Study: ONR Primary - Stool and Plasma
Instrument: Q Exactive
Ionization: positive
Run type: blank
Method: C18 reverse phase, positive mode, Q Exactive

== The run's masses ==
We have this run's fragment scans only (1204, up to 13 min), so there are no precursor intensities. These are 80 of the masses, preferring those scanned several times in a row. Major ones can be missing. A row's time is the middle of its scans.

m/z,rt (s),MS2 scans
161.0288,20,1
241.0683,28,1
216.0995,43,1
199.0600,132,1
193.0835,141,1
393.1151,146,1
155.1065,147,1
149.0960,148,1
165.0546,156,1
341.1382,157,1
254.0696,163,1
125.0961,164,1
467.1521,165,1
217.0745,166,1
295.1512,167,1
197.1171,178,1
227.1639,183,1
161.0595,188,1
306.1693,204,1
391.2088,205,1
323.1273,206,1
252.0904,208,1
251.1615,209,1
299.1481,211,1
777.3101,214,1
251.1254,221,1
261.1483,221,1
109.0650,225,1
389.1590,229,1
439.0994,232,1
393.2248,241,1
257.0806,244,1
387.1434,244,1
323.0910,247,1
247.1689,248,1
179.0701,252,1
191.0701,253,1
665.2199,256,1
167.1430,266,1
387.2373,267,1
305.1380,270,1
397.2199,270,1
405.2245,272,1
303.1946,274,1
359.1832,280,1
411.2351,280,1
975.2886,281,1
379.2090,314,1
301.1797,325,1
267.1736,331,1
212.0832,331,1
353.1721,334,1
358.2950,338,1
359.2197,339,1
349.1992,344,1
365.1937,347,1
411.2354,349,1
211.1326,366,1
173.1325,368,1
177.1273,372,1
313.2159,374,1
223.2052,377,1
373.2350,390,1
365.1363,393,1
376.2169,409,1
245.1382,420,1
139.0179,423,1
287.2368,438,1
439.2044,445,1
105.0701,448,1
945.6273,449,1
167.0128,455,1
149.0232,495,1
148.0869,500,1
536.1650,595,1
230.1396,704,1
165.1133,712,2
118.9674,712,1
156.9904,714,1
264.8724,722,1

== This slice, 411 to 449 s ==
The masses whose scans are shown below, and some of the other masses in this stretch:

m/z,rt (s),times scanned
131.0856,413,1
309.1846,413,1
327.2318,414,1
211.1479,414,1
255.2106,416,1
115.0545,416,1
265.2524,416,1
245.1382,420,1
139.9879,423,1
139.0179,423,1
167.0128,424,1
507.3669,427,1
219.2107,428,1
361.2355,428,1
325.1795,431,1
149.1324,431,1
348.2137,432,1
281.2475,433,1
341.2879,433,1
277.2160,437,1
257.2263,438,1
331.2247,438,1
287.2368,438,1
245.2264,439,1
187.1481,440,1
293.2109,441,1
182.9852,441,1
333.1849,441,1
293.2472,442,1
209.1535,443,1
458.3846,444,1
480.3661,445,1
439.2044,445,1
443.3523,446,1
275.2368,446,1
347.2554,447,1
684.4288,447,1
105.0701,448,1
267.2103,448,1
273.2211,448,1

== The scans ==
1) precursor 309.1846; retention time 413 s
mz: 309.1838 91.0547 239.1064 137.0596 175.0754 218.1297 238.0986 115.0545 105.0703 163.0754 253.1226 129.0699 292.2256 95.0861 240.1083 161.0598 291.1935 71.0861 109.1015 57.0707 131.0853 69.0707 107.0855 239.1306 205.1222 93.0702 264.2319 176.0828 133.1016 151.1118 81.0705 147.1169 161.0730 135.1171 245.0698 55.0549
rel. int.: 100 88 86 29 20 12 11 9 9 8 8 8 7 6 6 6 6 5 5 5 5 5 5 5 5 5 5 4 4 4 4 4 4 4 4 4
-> Small ions: 151.1118 C10H15O+, 133.1016 C10H13+, 129.0699 C10H9+, 115.0545 C9H7+, 109.1015 C8H13+, 107.0855 C8H11+, 105.0703 C8H9+, 95.0861 C7H11+, 93.0702 C7H9+, 91.0547 C7H7+, 71.0861 C5H11+. Possible markers: 91.0547 (benzyl or tropylium). No confident formula. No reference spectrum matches.

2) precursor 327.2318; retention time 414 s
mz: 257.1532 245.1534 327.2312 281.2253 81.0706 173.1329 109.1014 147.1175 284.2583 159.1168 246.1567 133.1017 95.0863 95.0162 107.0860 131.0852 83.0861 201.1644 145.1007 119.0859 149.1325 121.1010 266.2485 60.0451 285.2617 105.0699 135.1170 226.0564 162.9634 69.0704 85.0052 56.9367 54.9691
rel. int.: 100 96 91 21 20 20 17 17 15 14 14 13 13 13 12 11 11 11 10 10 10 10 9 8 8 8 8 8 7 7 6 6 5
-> The ion is C22H31O2+. (p = 0.99).
Fragment ions: 327.2312 = C22H31O2+ (precursor) | 245.1534 = C16H21O2+ loss of C6H10 | 201.1644 = C15H21+ loss of C7H10O2 | 173.1329 = C13H17+ loss of C9H14O2 | 159.1168 = C12H15+ loss of C10H16O2 | 149.1325 = C11H17+ loss of C11H14O2 | 147.1175 = C11H15+ loss of C11H16O2 | 145.1007 = C11H13+ loss of C11H18O2 | 135.1170 = C10H15+ loss of C12H16O2 | 133.1017 = C10H13+ loss of C12H18O2 | 131.0852 = C10H11+ loss of C12H20O2 | 121.1010 = C9H13+ | 119.0859 = C9H11+ | 109.1014 = C8H13+ | 107.0860 = C8H11+ | 105.0699 = C8H9+ | 95.0863 = C7H11+ | 83.0861 = C6H11+ | 81.0706 = C6H9+ | 69.0704 = C5H9+

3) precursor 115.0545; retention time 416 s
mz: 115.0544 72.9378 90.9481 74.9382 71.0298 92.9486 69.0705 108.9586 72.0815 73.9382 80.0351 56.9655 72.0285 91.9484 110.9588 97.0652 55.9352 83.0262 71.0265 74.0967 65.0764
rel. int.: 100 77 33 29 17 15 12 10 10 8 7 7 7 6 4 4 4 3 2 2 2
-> No confident formula. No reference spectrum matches.

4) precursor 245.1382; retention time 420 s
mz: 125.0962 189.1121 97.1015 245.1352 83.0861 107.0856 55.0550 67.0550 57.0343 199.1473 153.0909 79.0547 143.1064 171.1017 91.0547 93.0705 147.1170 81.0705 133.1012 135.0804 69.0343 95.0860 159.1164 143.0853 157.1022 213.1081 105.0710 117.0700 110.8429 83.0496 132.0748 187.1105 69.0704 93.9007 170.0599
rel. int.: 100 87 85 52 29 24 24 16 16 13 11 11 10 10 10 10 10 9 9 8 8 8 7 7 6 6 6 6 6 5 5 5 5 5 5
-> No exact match. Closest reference: Diethyl 2-methyl-3-oxosuccinate, CCOC(=O)C(=O)C(C)C(=O)OCC ([M+H]+ 203.0914), shifted by +42.0470 (+C3H6). So [M+H]+ of C12H20O5. Treat the relationship as a lead only.
Fragment ions: 189.1121 = C9H17O4+ loss of C3H4O | 171.1017 = C9H15O3+ loss of C3H6O2 | 153.0909 = C9H13O2+ loss of C3H8O3 | 135.0804 = C9H11O+ | 125.0962 = C8H13O+ loss of C4H8O4 | 107.0856 = C8H11+ loss of C4H10O5 | 97.1015 = C7H13+ loss of C5H8O5 | 93.0705 = C7H9+ loss of C5H12O5 | 83.0861 = C6H11+ loss of C6H10O5 | 81.0705 = C6H9+ loss of C6H12O5 | 79.0547 = C6H7+ loss of C6H14O5 | 69.0704 = C5H9+ loss of C7H12O5 | 69.0343 = C4H5O+ loss of C8H16O4 | 67.0550 = C5H7+ loss of C7H14O5 | 57.0343 = C3H5O+ loss of C9H16O4 | 55.0550 = C4H7+ loss of C8H14O5

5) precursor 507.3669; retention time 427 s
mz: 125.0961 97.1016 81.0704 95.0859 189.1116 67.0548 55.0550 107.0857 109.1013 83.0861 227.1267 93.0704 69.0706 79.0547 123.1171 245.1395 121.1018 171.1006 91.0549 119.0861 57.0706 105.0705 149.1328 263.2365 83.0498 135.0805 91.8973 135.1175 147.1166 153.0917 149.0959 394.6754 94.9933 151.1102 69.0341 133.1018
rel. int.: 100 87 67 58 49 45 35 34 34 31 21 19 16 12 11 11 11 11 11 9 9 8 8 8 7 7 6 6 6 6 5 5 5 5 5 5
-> Tentative composition C30H51O6+.
Fragment ions: 245.1395 = C12H21O5+ | 153.0917 = C9H13O2+ | 149.1328 = C11H17+ | 149.0959 = C10H13O+ | 147.1166 = C11H15+ | 135.1175 = C10H15+ | 135.0805 = C9H11O+ | 133.1018 = C10H13+ | 125.0961 = C8H13O+ | 123.1171 = C9H15+ | 121.1018 = C9H13+ | 119.0861 = C9H11+ | 109.1013 = C8H13+ | 107.0857 = C8H11+ | 105.0705 = C8H9+ | 97.1016 = C7H13+ | 95.0859 = C7H11+ | 93.0704 = C7H9+ | 91.0549 = C7H7+ | 83.0861 = C6H11+ | 83.0498 = C5H7O+ | 81.0704 = C6H9+ | 79.0547 = C6H7+ | 69.0706 = C5H9+ | 69.0341 = C4H5O+ | 67.0548 = C5H7+ | 57.0706 = C4H9+ | 55.0550 = C4H7+

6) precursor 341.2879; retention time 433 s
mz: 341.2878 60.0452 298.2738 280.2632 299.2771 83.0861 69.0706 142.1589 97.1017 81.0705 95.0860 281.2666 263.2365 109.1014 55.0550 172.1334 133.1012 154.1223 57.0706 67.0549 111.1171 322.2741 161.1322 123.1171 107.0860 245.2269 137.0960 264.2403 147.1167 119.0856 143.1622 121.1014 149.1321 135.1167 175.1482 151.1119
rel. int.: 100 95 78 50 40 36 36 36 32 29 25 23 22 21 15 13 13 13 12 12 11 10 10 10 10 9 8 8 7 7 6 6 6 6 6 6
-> Neutral losses: C2H2O to 299.2771. Small ions: 142.1589 C9H20N+, 137.0960 C9H13O+, 135.1167 C10H15+, 133.1012 C10H13+, 123.1171 C9H15+, 121.1014 C9H13+, 119.0856 C9H11+, 111.1171 C8H15+, 109.1014 C8H13+, 107.0860 C8H11+, 97.1017 C7H13+, 95.0860 C7H11+, 83.0861 C6H11+, 81.0705 C6H9+, 69.0706 C5H9+, 67.0549 C5H7+. No confident formula. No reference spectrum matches.

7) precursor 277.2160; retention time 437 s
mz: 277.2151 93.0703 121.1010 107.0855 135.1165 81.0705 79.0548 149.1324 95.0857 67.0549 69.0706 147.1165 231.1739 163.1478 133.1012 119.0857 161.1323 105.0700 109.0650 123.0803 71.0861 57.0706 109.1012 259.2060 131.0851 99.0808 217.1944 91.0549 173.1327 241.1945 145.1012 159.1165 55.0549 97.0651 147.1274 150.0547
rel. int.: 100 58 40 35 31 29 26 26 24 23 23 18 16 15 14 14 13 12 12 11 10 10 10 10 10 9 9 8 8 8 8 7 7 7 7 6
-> Neutral losses: H2O to 259.2060, 2 H2O to 241.1945, C2H6O to 231.1739, C2H4O2 to 217.1944. Candidate ion formulas, none certain: C18H29O2+, score 0.90. Assuming C18H29O2+: fragments: 259.2060 C18H27O+, 173.1327 C13H17+, 163.1478 C12H19+, 161.1323 C12H17+, 159.1165 C12H15+, 149.1324 C11H17+, 147.1165 C11H15+, 145.1012 C11H13+, 135.1165 C10H15+, 133.1012 C10H13+, 131.0851 C10H11+, 123.0803 C8H11O+, 121.1010 C9H13+, 119.0857 C9H11+, 109.1012 C8H13+, 109.0650 C7H9O+, 107.0855 C8H11+, 105.0700 C8H9+, 99.0808 C6H11O+, 97.0651 C6H9O+, 95.0857 C7H11+, 93.0703 C7H9+, 91.0549 C7H7+, 81.0705 C6H9+, 79.0548 C6H7+, 71.0861 C5H11+, 69.0706 C5H9+, 67.0549 C5H7+, 57.0706 C4H9+, 55.0549 C4H7+. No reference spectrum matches.

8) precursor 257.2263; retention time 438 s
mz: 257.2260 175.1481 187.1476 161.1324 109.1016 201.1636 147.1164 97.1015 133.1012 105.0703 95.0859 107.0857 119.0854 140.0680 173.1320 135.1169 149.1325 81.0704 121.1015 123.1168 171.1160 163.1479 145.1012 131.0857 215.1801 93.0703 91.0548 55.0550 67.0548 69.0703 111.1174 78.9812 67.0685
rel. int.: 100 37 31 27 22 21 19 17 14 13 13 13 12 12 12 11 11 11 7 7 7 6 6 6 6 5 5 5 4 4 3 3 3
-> The ion is C19H29+. (p = 1.00).
Fragment ions: 257.2260 = C19H29+ (precursor) | 215.1801 = C16H23+ loss of C3H6 | 201.1636 = C15H21+ loss of C4H8 | 187.1476 = C14H19+ loss of C5H10 | 175.1481 = C13H19+ loss of C6H10 | 173.1320 = C13H17+ loss of C6H12 | 163.1479 = C12H19+ loss of C7H10 | 161.1324 = C12H17+ loss of C7H12 | 149.1325 = C11H17+ loss of C8H12 | 147.1164 = C11H15+ loss of C8H14 | 145.1012 = C11H13+ loss of C8H16 | 135.1169 = C10H15+ loss of C9H14 | 133.1012 = C10H13+ loss of C9H16 | 131.0857 = C10H11+ loss of C9H18 | 123.1168 = C9H15+ loss of C10H14 | 121.1015 = C9H13+ loss of C10H16 | 119.0854 = C9H11+ loss of C10H18 | 111.1174 = C8H15+ loss of C11H14 | 109.1016 = C8H13+ loss of C11H16 | 107.0857 = C8H11+ loss of C11H18 | 105.0703 = C8H9+ loss of C11H20 | 97.1015 = C7H13+ loss of C12H16 | 95.0859 = C7H11+ loss of C12H18 | 93.0703 = C7H9+ loss of C12H20 | 91.0548 = C7H7+ loss of C12H22 | 81.0704 = C6H9+ loss of C13H20 | 69.0703 = C5H9+ loss of C14H20 | 67.0548 = C5H7+ loss of C14H22 | 55.0550 = C4H7+

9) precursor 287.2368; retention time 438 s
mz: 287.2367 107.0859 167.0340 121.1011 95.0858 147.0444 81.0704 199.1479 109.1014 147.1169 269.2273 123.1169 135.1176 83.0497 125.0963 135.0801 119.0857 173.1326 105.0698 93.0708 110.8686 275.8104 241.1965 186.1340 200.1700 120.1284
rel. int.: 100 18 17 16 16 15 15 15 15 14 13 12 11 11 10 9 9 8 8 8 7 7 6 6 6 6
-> The ion is C20H31O+. (p = 1.00).
Fragment ions: 287.2367 = C20H31O+ (precursor) | 269.2273 = C20H29+ loss of H2O | 241.1965 = C18H25+ loss of C2H6O | 199.1479 = C15H19+ loss of C5H12O | 173.1326 = C13H17+ loss of C7H14O | 147.1169 = C11H15+ loss of C9H16O | 135.1176 = C10H15+ loss of C10H16O | 135.0801 = C9H11O+ loss of C11H20 | 125.0963 = C8H13O+ loss of C12H18 | 123.1169 = C9H15+ loss of C11H16O | 121.1011 = C9H13+ loss of C11H18O | 119.0857 = C9H11+ loss of C11H20O | 109.1014 = C8H13+ loss of C12H18O | 107.0859 = C8H11+ loss of C12H20O | 105.0698 = C8H9+ loss of C12H22O | 95.0858 = C7H11+ loss of C13H20O | 93.0708 = C7H9+ loss of C13H22O | 83.0497 = C5H7O+ | 81.0704 = C6H9+

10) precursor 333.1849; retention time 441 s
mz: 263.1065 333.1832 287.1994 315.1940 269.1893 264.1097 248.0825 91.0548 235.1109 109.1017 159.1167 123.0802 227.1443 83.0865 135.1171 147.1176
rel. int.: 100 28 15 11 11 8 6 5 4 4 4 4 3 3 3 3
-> [M+H]+ of C23H24O2; best candidate, uncertain: CC1(C)CCC(C)(C)c2cc(C#Cc3ccc(C(=O)O)cc3)ccc21. (p = 0.57).
Candidates for C23H24O2 [M+H]+, with the chance of each: CC1(C)CCC(C)(C)c2cc(C#Cc3ccc(C(=O)O)cc3)ccc21, p=57% | something else, p=43%
Fragment ions: 333.1832 = C23H25O2+ (precursor) | 263.1065 = C18H15O2+ loss of C5H10 | 109.1017 = C8H13+ | 91.0548 = C7H7+

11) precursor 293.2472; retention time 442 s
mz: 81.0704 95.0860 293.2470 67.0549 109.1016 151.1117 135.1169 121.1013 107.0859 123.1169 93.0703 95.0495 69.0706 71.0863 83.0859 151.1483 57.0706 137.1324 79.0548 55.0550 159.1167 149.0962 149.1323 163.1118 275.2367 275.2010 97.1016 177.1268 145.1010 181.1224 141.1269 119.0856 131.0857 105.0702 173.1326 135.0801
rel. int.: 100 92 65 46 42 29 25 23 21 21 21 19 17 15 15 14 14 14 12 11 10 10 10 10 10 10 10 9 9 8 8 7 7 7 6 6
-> Tentatively the lipid FA 18:3 methyl ester (C19H32O2, [M+H]+). (p = 0.57).
Fragment ions: 293.2470 = C19H33O2+ (precursor) | 275.2367 = C19H31O+ loss of H2O | 181.1224 = C11H17O2+ loss of C8H16 | 163.1118 = C11H15O+ loss of C8H18O | 159.1167 = C12H15+ | 151.1483 = C11H19+ loss of C8H14O2 | 151.1117 = C10H15O+ loss of C9H18O | 149.1323 = C11H17+ loss of C8H16O2 | 149.0962 = C10H13O+ loss of C9H20O | 145.1010 = C11H13+ | 141.1269 = C9H17O+ loss of C10H16O | 137.1324 = C10H17+ loss of C9H16O2 | 135.1169 = C10H15+ loss of C9H18O2 | 135.0801 = C9H11O+ loss of C10H22O | 131.0857 = C10H11+ | 123.1169 = C9H15+ loss of C10H18O2 | 121.1013 = C9H13+ loss of C10H20O2 | 119.0856 = C9H11+ loss of C10H22O2 | 109.1016 = C8H13+ loss of C11H20O2 | 107.0859 = C8H11+ loss of C11H22O2 | 105.0702 = C8H9+ loss of C11H24O2 | 97.1016 = C7H13+ loss of C12H20O2 | 95.0860 = C7H11+ loss of C12H22O2 | 95.0495 = C6H7O+ loss of C13H26O | 93.0703 = C7H9+ | 83.0859 = C6H11+ | 81.0704 = C6H9+ | 79.0548 = C6H7+ | 71.0863 = C5H11+ | 69.0706 = C5H9+ | 67.0549 = C5H7+ | 57.0706 = C4H9+ | 55.0550 = C4H7+

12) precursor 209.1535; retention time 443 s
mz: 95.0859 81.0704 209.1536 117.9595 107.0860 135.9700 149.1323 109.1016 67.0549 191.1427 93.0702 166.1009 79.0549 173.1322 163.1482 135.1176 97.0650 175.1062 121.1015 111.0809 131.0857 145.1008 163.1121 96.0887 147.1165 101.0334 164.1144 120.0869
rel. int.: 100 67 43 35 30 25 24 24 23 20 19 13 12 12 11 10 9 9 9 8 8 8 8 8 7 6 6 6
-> The ion is C13H21O2+. (p = 1.00).
Fragment ions: 209.1536 = C13H21O2+ (precursor) | 191.1427 = C13H19O+ loss of H2O | 173.1322 = C13H17+ loss of 2 H2O | 163.1482 = C12H19+ loss of CH2O2 | 163.1121 = C11H15O+ loss of C2H6O | 149.1323 = C11H17+ loss of C2H4O2 | 147.1165 = C11H15+ loss of C2H6O2 | 145.1008 = C11H13+ | 135.1176 = C10H15+ loss of C3H6O2 | 131.0857 = C10H11+ | 121.1015 = C9H13+ loss of C4H8O2 | 111.0809 = C7H11O+ loss of C6H10O | 109.1016 = C8H13+ loss of C5H8O2 | 107.0860 = C8H11+ loss of C5H10O2 | 97.0650 = C6H9O+ loss of C7H12O | 95.0859 = C7H11+ loss of C6H10O2 | 93.0702 = C7H9+ loss of C6H12O2 | 81.0704 = C6H9+ loss of C7H12O2 | 79.0549 = C6H7+ loss of C7H14O2 | 67.0549 = C5H7+ loss of C8H14O2

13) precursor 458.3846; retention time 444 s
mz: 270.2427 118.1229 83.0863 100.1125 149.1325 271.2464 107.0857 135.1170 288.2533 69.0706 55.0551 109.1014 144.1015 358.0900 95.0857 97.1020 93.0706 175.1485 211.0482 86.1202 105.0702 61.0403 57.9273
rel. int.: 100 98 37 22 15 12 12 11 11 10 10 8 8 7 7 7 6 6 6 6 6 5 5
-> Likely formula C26H51NO5 ([M+H]+, ion C26H52NO5+). (p = 0.96).
Fragment ions: 288.2533 = C16H34NO3+ loss of C10H18O2 | 270.2427 = C16H32NO2+ loss of C10H20O3 | 175.1485 = C13H19+ | 149.1325 = C11H17+ | 144.1015 = C7H14NO2+ | 135.1170 = C10H15+ | 118.1229 = C6H16NO+ | 109.1014 = C8H13+ | 107.0857 = C8H11+ | 105.0702 = C8H9+ | 100.1125 = C6H14N+ | 97.1020 = C7H13+ | 95.0857 = C7H11+ | 93.0706 = C7H9+ | 83.0863 = C6H11+ | 69.0706 = C5H9+ | 55.0551 = C4H7+

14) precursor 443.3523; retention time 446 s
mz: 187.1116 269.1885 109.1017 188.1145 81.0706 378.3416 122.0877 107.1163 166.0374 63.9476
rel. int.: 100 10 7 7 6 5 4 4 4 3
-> Tentative composition C29H47O3+. (p = 0.83).
Fragment ions: 187.1116 = C13H15O+ | 109.1017 = C8H13+ | 81.0706 = C6H9+

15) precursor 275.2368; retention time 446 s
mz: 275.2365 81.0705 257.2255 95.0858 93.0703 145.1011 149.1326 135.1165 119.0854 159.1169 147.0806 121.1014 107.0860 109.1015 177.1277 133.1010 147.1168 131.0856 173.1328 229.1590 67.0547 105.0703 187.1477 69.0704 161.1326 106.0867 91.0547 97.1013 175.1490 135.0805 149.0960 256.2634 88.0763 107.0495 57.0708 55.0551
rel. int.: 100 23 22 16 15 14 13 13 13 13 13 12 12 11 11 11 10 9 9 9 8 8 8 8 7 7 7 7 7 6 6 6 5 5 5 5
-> Comes out with scan 11, and the two masses fit one molecule, C19H32O2, as [M+H]+ there and [M+H-H2O]+ here. The ion is then C19H31O+.
Fragment ions: 275.2365 = C19H31O+ (precursor) | 187.1477 = C14H19+ loss of C5H12O | 177.1277 = C12H17O+ loss of C7H14 | 175.1490 = C13H19+ loss of C6H12O | 173.1328 = C13H17+ loss of C6H14O | 161.1326 = C12H17+ loss of C7H14O | 159.1169 = C12H15+ loss of C7H16O | 149.1326 = C11H17+ loss of C8H14O | 149.0960 = C10H13O+ loss of C9H18 | 147.1168 = C11H15+ loss of C8H16O | 147.0806 = C10H11O+ loss of C9H20 | 145.1011 = C11H13+ loss of C8H18O | 135.1165 = C10H15+ loss of C9H16O | 135.0805 = C9H11O+ loss of C10H20 | 133.1010 = C10H13+ loss of C9H18O | 131.0856 = C10H11+ loss of C9H20O | 121.1014 = C9H13+ loss of C10H18O | 119.0854 = C9H11+ loss of C10H20O | 109.1015 = C8H13+ loss of C11H18O | 107.0860 = C8H11+ loss of C11H20O | 107.0495 = C7H7O+ loss of C12H24 | 105.0703 = C8H9+ loss of C11H22O | 97.1013 = C7H13+ loss of C12H18O | 95.0858 = C7H11+ loss of C12H20O | 93.0703 = C7H9+ loss of C12H22O | 91.0547 = C7H7+ loss of C12H24O | 81.0705 = C6H9+ loss of C13H22O | 69.0704 = C5H9+ | 67.0547 = C5H7+ | 57.0708 = C4H9+ | 55.0551 = C4H7+

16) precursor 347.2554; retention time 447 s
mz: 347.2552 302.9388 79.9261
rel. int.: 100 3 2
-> The ion is C20H36NaO3+. This ion alone may not settle the call.

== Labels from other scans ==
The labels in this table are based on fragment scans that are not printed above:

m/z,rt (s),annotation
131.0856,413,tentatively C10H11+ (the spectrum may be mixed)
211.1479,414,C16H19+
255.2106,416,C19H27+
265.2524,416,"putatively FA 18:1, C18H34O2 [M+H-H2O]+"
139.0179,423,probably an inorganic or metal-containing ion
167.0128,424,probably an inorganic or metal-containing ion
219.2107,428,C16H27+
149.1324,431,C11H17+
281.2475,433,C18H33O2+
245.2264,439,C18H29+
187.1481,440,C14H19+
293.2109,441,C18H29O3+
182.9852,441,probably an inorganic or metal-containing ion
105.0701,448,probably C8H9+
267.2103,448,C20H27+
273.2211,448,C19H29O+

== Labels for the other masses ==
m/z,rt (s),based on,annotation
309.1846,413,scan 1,not assigned
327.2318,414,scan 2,C22H31O2+
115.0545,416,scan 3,not assigned
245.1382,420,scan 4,probably C12H20O5 [M+H]+
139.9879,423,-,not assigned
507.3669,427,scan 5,tentatively C30H51O6+
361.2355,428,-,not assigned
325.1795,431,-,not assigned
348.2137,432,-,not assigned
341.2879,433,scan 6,not assigned
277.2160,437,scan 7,not assigned
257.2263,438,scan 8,C19H29+
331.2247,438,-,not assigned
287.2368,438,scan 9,C20H31O+
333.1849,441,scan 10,"tentatively CC1(C)CCC(C)(C)c2cc(C#Cc3ccc(C(=O)O)cc3)ccc21, C23H24O2 [M+H]+"
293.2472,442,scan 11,"tentatively FA 18:3 methyl ester, C19H32O2 [M+H]+"
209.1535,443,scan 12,C13H21O2+
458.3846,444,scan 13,probably C26H51NO5 [M+H]+
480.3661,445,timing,probably [M+Na]+ of the molecule that gives 458.3846 (C26H51NO5)
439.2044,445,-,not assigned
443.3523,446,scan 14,tentatively C29H47O3+
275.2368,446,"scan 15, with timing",probably [M+H-H2O]+ of the molecule that gives 293.2472 (tentatively FA 18:3 methyl ester)
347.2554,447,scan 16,probably C20H36NaO3+
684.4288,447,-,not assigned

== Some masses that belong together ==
- At 442 s, 2 masses probably come from one molecule, tentatively FA 18:3 methyl ester (C19H32O2): 293.2472 [M+H]+ and 275.2368 [M+H-H2O]+.
- At 444 s, 2 masses probably come from one molecule, C26H51NO5: 458.3846 [M+H]+ and 480.3661 [M+Na]+.